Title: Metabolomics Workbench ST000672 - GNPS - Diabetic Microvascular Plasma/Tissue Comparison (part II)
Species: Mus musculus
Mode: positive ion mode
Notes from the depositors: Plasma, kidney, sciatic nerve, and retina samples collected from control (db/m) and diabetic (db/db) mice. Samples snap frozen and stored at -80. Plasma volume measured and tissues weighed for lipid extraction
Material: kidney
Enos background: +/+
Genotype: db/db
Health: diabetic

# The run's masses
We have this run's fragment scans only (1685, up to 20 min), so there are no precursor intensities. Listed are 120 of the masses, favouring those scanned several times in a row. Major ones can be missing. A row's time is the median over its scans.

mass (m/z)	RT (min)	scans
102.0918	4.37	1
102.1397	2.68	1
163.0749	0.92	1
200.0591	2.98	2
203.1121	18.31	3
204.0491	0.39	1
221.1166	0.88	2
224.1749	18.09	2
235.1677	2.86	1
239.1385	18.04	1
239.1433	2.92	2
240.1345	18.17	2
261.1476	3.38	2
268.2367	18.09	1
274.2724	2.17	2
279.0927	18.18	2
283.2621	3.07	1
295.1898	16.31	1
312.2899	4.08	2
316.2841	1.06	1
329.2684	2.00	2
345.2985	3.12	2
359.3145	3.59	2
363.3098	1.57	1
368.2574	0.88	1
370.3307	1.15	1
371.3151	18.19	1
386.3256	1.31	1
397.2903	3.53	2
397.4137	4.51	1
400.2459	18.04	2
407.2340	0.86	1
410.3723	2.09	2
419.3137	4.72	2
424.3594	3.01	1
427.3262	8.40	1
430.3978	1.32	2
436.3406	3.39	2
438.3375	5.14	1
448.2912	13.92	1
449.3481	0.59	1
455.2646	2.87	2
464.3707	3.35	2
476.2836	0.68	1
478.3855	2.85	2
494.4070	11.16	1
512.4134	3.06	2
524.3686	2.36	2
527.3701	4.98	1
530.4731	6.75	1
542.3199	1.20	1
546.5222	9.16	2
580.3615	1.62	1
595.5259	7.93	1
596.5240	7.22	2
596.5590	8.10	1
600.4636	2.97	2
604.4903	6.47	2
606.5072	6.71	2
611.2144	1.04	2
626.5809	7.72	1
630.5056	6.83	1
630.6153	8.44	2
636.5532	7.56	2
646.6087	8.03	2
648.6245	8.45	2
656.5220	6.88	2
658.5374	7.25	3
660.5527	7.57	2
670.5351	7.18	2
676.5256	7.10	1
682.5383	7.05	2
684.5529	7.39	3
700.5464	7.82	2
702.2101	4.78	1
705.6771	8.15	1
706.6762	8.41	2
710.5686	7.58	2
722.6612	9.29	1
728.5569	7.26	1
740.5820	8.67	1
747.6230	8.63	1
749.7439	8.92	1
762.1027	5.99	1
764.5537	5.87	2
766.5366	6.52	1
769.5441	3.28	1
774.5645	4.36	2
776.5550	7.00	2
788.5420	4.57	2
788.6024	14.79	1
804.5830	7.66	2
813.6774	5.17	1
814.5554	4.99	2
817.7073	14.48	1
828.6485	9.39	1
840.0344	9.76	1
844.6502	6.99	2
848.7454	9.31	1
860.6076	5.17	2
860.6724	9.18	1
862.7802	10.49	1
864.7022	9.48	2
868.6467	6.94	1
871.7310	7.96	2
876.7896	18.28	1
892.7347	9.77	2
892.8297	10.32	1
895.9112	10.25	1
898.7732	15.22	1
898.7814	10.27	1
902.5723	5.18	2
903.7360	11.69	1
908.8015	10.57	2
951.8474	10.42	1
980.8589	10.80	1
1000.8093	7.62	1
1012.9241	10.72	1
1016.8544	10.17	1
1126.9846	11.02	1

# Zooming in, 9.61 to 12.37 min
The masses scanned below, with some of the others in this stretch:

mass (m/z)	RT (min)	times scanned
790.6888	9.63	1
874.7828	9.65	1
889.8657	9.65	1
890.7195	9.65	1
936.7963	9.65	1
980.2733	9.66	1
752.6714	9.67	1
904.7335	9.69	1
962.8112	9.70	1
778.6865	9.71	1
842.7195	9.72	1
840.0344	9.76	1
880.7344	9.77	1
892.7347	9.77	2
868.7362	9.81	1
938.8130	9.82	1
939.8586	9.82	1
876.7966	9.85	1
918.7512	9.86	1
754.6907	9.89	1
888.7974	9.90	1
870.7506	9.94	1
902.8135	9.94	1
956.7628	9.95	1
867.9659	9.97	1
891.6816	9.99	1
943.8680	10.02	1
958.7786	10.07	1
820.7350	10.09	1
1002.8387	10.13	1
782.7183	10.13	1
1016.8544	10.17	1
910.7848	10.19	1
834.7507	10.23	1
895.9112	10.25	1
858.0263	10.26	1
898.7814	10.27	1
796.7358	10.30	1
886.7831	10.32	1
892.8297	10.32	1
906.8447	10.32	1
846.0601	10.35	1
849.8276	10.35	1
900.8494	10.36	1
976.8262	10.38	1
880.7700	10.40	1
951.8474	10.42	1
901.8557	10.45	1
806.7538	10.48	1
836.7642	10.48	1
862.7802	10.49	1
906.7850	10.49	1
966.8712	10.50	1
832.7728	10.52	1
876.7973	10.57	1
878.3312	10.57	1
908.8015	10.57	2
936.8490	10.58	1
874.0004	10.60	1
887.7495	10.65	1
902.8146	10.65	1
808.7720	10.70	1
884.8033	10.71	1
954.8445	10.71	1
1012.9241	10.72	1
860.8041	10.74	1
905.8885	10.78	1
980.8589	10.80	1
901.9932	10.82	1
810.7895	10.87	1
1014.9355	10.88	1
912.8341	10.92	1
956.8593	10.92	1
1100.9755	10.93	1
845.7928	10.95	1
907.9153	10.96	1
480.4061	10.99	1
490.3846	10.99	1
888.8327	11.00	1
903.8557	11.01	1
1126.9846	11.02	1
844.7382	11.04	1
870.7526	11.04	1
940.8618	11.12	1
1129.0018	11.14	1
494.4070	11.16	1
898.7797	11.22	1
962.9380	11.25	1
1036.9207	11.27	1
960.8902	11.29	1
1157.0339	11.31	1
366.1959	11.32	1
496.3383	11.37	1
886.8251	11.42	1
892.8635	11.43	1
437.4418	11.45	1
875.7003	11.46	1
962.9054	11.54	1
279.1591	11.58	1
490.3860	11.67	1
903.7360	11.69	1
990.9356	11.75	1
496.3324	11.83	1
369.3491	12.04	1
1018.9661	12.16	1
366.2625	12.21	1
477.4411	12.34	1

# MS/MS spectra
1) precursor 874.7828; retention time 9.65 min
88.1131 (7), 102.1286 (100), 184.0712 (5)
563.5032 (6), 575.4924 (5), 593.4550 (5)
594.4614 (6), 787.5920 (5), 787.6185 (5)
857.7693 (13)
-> Ion formula probably C55H104NO6+. (p = 0.76).
Peak formulas, by exact mass: 563.5032: C36H67O4+

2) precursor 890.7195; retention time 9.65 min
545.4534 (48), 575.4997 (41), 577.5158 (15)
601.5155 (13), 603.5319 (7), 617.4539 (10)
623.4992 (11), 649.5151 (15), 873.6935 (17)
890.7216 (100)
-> triacylglycerol; TG 54:9; C57H92O6; [M+NH4]+.
Peak formulas, by exact mass: 545.4534: C35H61O4+ | 577.5158: C37H69O4+ | 601.5155: C39H69O4+ | 603.5319: C39H71O4+ | 617.4539: C41H61O4+ | 649.5151: C43H69O4+ | 873.6935: C57H93O6+ (NH3 lost) | 890.7216: C57H96NO6+ (precursor)

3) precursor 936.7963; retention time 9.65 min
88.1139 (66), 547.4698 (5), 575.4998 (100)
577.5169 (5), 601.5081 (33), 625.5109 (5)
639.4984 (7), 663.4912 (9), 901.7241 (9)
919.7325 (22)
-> Ion formula probably C60H106NO6+. A better scan would help confirm this.

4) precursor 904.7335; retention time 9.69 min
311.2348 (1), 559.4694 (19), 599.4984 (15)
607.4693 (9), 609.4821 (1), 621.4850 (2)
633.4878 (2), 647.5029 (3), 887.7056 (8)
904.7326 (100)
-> Level 3: TG 55:9 | C58H94O6 | [M+NH4]+. Sum composition; the individual chains are not resolved.
Peak formulas, by exact mass: 559.4694: C36H63O4+ | 607.4693: C40H63O4+ | 621.4850: C41H65O4+ | 633.4878: C42H65O4+ | 647.5029: C43H67O4+ | 904.7326: C58H98NO6+ (precursor)

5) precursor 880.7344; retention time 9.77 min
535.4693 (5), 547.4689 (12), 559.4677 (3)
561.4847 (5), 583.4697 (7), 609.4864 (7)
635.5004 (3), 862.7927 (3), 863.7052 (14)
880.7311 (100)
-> Level 4: C56H98NO6+.
Peak formulas, by exact mass: 535.4693: C34H63O4+ | 547.4689: C35H63O4+ | 561.4847: C36H65O4+ | 583.4697: C38H63O4+ | 609.4864: C40H65O4+ | 635.5004: C42H67O4+ | 880.7311: C56H98NO6+ (precursor)

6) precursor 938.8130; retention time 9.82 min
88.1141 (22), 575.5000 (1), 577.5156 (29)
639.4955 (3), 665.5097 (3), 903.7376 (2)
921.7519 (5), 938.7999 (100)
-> Ion formula probably C60H108NO6+.
Peak formulas, by exact mass: 575.5000: C37H67O4+ | 577.5156: C37H69O4+ | 639.4955: C41H67O5+

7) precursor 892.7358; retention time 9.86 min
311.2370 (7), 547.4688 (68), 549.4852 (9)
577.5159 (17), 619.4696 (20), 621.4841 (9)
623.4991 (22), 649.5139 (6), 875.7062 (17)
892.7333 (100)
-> [M+NH4]+ of TG 54:8, C57H94O6 (rule-based lipid annotation).
Peak formulas, by exact mass: 311.2370: C22H31O+ | 547.4688: C35H63O4+ | 549.4852: C35H65O4+ | 577.5159: C37H69O4+ | 619.4696: C41H63O4+ | 621.4841: C41H65O4+ | 892.7333: C57H98NO6+ (precursor)

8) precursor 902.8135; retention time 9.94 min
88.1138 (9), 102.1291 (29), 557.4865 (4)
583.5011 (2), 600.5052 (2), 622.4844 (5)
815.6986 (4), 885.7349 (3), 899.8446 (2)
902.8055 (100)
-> Ion formula probably C57H108NO6+. A better scan would help confirm this.

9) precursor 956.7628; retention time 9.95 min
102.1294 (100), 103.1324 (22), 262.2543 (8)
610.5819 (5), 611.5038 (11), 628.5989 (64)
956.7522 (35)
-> Composition C62H102NO6+; not identified further. A better scan would help confirm this.

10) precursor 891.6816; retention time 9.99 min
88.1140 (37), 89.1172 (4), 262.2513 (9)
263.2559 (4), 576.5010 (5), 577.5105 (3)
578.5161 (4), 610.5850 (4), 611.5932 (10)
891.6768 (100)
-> Ion formula probably C55H96KO6+. This ion alone may not settle the call.

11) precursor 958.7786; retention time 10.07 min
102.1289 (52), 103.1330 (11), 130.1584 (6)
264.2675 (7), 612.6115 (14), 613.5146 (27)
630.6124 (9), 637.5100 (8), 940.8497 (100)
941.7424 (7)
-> Ion formula probably C62H104NO6+.

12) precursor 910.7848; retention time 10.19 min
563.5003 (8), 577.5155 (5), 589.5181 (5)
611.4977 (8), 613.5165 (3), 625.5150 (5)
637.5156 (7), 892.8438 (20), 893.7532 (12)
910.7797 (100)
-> Level 3: TG 55:6 | C58H100O6 | [M+NH4]+.
Peak formulas, by exact mass: 563.5003: C36H67O4+ | 577.5155: C37H69O4+ | 589.5181: C38H69O4+ | 613.5165: C40H69O4+ | 637.5156: C42H69O4+ | 910.7797: C58H104NO6+ (precursor)

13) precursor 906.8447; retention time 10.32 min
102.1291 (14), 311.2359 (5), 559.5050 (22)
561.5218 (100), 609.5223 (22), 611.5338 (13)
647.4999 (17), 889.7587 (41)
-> C57H112NO6+; most likely C57H108O6 as [M+NH4]+. No structure assigned.

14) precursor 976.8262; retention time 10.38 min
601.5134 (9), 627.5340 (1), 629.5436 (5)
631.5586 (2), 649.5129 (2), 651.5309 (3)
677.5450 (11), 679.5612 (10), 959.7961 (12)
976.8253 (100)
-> Precursor ion composition C63H110NO6+; no structure assigned.
Peak formulas, by exact mass: 627.5340: C41H71O4+ | 651.5309: C43H71O4+ | 976.8253: C63H110NO6+ (precursor)

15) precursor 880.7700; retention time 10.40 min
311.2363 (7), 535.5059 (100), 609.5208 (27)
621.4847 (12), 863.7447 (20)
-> Ion formula probably C57H102NO5+.
Peak formulas, by exact mass: 311.2363: C22H31O+ | 535.5059: C35H67O3+ | 609.5208: C41H69O3+ | 863.7447: C57H99O5+ (NH3 lost)

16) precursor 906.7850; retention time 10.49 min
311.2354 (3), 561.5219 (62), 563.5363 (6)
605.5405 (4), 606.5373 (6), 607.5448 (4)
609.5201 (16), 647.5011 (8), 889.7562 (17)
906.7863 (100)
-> Ion formula probably C59H104NO5+. This ion alone may not settle the call. (p = 0.61).
Peak formulas, by exact mass: 311.2354: C22H31O+ | 561.5219: C37H69O3+ | 563.5363: C37H71O3+ | 607.5448: C42H71O2+ | 906.7863: C59H104NO5+ (precursor)

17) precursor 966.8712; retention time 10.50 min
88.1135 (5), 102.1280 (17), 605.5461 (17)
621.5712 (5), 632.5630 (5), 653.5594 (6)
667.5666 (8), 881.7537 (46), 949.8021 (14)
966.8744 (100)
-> Fragments with one fitting formula: 102.1280 C6H16N+. No confident formula. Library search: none.

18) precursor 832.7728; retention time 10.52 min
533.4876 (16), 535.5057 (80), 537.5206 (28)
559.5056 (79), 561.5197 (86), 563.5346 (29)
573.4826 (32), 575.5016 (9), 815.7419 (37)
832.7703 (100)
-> Ion formula probably C53H102NO5+. A better scan would help confirm this.

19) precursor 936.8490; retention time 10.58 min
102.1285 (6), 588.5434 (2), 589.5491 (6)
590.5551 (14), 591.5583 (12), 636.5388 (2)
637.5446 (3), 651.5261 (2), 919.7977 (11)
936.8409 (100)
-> Fragments with one fitting formula: 102.1285 C6H16N+. No confident formula. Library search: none.

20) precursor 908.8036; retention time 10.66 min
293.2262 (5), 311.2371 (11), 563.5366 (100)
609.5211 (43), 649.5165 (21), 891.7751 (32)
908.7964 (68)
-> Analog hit: TG O-56:6 | [M+NH4]+ | delta -2.0157 | -H2. 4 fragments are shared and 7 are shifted. Formula C59H102O5, [M+NH4]+. Probably two fewer hydrogens (one more ring or double bond); the site is not known. The link is tentative.
Peak formulas, by exact mass: 293.2262: C22H29+ | 563.5366: C37H71O3+ | 609.5211: C41H69O3+ | 908.7964: C59H106NO5+ (precursor)

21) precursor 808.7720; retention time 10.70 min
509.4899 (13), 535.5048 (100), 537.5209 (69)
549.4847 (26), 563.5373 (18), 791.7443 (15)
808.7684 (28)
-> Composition C51H102NO5+; not identified further.

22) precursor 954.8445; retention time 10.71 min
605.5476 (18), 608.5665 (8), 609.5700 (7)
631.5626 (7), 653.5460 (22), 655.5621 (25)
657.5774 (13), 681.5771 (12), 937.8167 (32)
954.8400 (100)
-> Level 4: C61H112NO6+.
Peak formulas, by exact mass: 605.5476: C39H73O4+ | 631.5626: C41H75O4+ | 655.5621: C43H75O4+ | 937.8167: C61H109O6+ (NH3 lost) | 954.8400: C61H112NO6+ (precursor)

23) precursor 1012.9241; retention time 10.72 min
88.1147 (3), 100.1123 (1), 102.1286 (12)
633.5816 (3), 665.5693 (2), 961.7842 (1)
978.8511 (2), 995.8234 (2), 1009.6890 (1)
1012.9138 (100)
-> Ion formula probably C65H122NO6+. A better scan would help confirm this. (p = 0.74).
Peak formulas, by exact mass: 633.5816: C41H77O4+ | 665.5693: C41H77O6+

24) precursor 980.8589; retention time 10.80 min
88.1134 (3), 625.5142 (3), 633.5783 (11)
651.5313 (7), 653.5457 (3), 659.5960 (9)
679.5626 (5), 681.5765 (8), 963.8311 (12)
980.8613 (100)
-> Composition C63H114NO6+; not identified further. (p = 0.99). Likely class: Glycerolipids.
Peak formulas, by exact mass: 633.5783: C41H77O4+ | 651.5313: C43H71O4+ | 659.5960: C43H79O4+ | 679.5626: C45H75O4+ | 980.8613: C63H114NO6+ (precursor)

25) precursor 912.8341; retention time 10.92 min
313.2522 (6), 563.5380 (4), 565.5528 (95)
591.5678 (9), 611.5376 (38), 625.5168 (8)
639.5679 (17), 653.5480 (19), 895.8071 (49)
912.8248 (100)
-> Tentative: TG O-56:5 (C59H106O5, [M+NH4]+). Belongs to ether triacylglycerol.
Peak formulas, by exact mass: 313.2522: C22H33O+ | 563.5380: C37H71O3+ | 565.5528: C37H73O3+ | 591.5678: C39H75O3+ | 611.5376: C41H71O3+ | 639.5679: C43H75O3+ | 895.8071: C59H107O5+ (NH3 lost)

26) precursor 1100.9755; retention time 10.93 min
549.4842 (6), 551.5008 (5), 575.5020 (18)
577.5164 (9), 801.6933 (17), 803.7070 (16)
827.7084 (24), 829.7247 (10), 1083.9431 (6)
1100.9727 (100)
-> Ion formula probably C69H130NO8+.

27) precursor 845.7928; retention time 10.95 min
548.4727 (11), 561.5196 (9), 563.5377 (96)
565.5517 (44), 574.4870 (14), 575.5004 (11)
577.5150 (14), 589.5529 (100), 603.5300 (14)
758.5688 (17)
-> Ion formula probably C55H105O5+.
Peak formulas, by exact mass: 563.5377: C37H71O3+ | 575.5004: C37H67O4+ | 589.5529: C39H73O3+

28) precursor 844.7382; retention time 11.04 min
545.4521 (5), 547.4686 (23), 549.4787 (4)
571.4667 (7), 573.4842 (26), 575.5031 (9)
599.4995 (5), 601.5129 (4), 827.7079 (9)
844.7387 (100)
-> Ion formula probably C51H99NNaO6+. This ion alone may not settle the call. (p = 0.77).
Peak formulas, by exact mass: 545.4521: C33H62NaO4+ | 547.4686: C33H64NaO4+ | 571.4667: C35H64NaO4+ | 573.4842: C35H66NaO4+ | 599.4995: C37H68NaO4+ | 601.5129: C37H70NaO4+ | 827.7079: C51H96NaO6+ (NH3 lost) | 844.7387: C51H99NNaO6+ (precursor)

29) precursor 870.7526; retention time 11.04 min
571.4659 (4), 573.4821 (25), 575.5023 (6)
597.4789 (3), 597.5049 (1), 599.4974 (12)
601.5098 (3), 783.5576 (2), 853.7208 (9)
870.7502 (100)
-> Ion formula probably C53H101NNaO6+. This ion alone may not settle the call. (p = 0.77).
Peak formulas, by exact mass: 573.4821: C35H66NaO4+ | 597.5049: C34H70NaO6+ | 599.4974: C37H68NaO4+ | 853.7208: C53H98NaO6+ (NH3 lost) | 870.7502: C53H101NNaO6+ (precursor)

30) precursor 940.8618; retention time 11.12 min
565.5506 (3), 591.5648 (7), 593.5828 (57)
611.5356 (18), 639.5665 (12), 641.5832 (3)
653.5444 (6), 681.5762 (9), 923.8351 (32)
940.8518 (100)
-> No confident formula. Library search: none.

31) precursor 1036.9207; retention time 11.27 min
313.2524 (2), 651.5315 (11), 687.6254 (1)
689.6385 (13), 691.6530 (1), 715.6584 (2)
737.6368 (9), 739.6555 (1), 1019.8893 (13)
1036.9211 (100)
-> Composition C67H122NO6+; not identified further.

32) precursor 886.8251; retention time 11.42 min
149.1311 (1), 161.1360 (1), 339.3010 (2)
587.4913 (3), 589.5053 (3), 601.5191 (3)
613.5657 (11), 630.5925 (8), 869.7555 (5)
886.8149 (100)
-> No confident formula. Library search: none.

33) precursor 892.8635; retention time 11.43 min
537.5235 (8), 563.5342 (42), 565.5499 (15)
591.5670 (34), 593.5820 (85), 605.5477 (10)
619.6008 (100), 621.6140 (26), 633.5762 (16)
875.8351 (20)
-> Composition C57H114NO5+; not identified further. A better scan would help confirm this.

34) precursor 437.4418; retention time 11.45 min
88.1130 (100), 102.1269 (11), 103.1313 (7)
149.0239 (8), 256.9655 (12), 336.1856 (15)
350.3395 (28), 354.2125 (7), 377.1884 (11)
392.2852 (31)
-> Fragments with one fitting formula: 102.1269 C6H16N+, 88.1130 C5H14N+. No confident formula. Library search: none.

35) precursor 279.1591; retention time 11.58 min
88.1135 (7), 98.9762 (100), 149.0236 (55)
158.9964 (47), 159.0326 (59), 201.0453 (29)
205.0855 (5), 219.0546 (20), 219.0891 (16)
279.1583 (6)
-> Probably not a sample metabolite as such: calcium adduct ion, CaC10H27N2O4+. (p = 0.73)

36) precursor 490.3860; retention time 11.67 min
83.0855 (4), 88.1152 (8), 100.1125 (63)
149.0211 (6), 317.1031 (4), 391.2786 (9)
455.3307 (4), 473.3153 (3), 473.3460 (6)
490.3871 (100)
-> Fragments with one fitting formula: 100.1125 C6H14N+, 83.0855 C6H11+. No confident formula. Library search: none.

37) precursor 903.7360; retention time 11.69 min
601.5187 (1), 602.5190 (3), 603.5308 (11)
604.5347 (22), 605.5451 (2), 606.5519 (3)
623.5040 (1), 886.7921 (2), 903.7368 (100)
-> Ion formula probably C57H100NaO6+. This ion alone may not settle the call.

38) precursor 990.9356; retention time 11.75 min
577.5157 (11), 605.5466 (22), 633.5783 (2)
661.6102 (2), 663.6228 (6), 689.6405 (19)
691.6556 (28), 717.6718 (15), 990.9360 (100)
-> Lipid: TG 60:1 (C63H120O6, [M+NH4]+).
Peak formulas, by exact mass: 577.5157: C37H69O4+ | 605.5466: C39H73O4+ | 633.5783: C41H77O4+ | 661.6102: C43H81O4+ | 689.6405: C45H85O4+ | 691.6556: C45H87O4+ | 717.6718: C47H89O4+ | 990.9360: C63H124NO6+ (precursor)

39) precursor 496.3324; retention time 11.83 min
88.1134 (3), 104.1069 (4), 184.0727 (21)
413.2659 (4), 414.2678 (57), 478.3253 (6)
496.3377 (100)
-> Losses from the precursor: H2O to 478.3253. Fragments with one fitting formula: 104.1069 C5H14NO+. No confident formula. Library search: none.

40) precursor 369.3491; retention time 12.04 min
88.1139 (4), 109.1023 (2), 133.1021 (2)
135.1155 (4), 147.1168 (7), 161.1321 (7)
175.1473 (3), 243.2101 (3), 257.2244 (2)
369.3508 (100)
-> Ion formula probably C27H45+. (p = 0.80).
Peak formulas, by exact mass: 133.1021: C10H13+ | 147.1168: C11H15+ | 161.1321: C12H17+ | 175.1473: C13H19+ (C14H26 lost) | 243.2101: C18H27+ (C9H18 lost) | 369.3508: C27H45+ (precursor)

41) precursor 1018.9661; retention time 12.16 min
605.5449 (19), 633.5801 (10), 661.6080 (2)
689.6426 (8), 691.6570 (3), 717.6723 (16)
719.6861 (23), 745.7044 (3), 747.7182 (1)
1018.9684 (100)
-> Level 3: TG 62:1 | C65H124O6 | [M+NH4]+.
Peak formulas, by exact mass: 633.5801: C41H77O4+ | 689.6426: C45H85O4+ | 691.6570: C45H87O4+ | 717.6723: C47H89O4+ | 745.7044: C49H93O4+ | 747.7182: C49H95O4+ | 1018.9684: C65H128NO6+ (precursor)

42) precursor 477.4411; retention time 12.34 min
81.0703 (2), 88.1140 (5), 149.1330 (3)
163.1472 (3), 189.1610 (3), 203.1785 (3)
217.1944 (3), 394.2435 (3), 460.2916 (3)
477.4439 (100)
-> Fragments with one fitting formula: 149.1330 C11H17+, 81.0703 C6H9+. No confident formula. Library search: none.

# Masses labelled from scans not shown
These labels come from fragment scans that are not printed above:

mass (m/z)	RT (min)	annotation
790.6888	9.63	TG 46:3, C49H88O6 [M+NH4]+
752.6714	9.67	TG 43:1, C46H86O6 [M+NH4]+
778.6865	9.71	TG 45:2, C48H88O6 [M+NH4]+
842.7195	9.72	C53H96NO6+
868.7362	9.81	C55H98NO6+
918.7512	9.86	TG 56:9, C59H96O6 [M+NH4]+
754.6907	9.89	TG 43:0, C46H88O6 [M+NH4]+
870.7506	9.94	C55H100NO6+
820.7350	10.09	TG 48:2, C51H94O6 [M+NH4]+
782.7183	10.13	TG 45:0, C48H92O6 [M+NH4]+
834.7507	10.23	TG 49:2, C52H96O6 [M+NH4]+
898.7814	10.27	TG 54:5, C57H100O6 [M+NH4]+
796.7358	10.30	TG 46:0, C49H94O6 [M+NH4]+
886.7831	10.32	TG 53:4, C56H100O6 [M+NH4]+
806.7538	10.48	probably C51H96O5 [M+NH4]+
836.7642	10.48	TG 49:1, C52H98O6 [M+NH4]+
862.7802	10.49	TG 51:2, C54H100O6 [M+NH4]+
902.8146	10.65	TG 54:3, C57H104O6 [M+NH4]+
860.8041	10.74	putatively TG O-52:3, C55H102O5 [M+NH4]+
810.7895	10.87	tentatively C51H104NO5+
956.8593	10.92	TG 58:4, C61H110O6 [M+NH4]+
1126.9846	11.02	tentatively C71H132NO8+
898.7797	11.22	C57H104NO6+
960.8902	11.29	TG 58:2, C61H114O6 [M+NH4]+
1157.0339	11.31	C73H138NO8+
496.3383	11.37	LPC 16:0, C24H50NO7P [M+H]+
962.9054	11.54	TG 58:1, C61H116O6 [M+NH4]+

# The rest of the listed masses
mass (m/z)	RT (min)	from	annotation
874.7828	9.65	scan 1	tentatively C55H104NO6+
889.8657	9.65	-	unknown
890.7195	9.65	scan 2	TG 54:9, C57H92O6 [M+NH4]+
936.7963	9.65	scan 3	tentatively C60H106NO6+
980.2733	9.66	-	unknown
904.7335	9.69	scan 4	TG 55:9, C58H94O6 [M+NH4]+
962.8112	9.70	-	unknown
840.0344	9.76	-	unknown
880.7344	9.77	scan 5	C56H98NO6+
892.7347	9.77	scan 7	TG 54:8, C57H94O6 [M+NH4]+
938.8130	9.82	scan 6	tentatively C60H108NO6+
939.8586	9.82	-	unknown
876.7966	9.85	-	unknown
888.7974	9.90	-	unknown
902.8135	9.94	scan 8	tentatively C57H108NO6+
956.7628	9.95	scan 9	probably C62H102NO6+
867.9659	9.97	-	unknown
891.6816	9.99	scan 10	tentatively C55H96KO6+
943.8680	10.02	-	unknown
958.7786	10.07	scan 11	tentatively C62H104NO6+
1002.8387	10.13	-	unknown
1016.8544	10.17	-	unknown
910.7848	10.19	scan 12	TG 55:6, C58H100O6 [M+NH4]+
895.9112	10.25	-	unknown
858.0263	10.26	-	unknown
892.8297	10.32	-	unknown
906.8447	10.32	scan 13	probably C57H108O6 [M+NH4]+
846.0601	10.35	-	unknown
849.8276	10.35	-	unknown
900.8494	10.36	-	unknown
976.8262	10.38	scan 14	C63H110NO6+
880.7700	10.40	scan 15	tentatively C57H102NO5+
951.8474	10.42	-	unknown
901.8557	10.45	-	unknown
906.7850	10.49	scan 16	tentatively C59H104NO5+
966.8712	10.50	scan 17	unknown
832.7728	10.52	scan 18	tentatively C53H102NO5+
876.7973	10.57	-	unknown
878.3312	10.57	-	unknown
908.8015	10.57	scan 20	probably C59H102O5 [M+NH4]+
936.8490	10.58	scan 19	unknown
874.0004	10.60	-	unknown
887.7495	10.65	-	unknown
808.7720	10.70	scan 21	probably C51H102NO5+
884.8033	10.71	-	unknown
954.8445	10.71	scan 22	C61H112NO6+
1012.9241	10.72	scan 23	tentatively C65H122NO6+
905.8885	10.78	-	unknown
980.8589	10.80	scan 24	C63H114NO6+
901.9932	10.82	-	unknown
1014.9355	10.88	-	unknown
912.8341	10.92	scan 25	tentatively TG O-56:5 or an isomer, C59H106O5 [M+NH4]+
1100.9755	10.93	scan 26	tentatively C69H130NO8+
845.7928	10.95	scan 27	tentatively C55H105O5+
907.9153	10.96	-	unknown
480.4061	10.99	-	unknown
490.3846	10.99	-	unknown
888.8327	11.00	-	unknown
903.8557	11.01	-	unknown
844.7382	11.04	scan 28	tentatively C51H99NNaO6+
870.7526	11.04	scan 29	tentatively C53H101NNaO6+
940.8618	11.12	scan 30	unknown
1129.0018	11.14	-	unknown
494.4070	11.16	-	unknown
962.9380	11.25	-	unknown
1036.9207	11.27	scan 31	probably C67H122NO6+
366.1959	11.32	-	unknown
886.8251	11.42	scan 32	unknown
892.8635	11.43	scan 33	probably C57H114NO5+
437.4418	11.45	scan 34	unknown
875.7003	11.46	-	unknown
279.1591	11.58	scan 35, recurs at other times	probably a calcium adduct ion (perhaps background, or a peak's tail)
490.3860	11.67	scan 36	unknown
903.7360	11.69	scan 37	tentatively C57H100NaO6+
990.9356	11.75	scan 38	TG 60:1, C63H120O6 [M+NH4]+
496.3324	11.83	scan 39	unknown
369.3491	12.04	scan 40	tentatively C27H45+
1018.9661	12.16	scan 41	TG 62:1, C65H124O6 [M+NH4]+
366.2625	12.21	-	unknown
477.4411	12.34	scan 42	unknown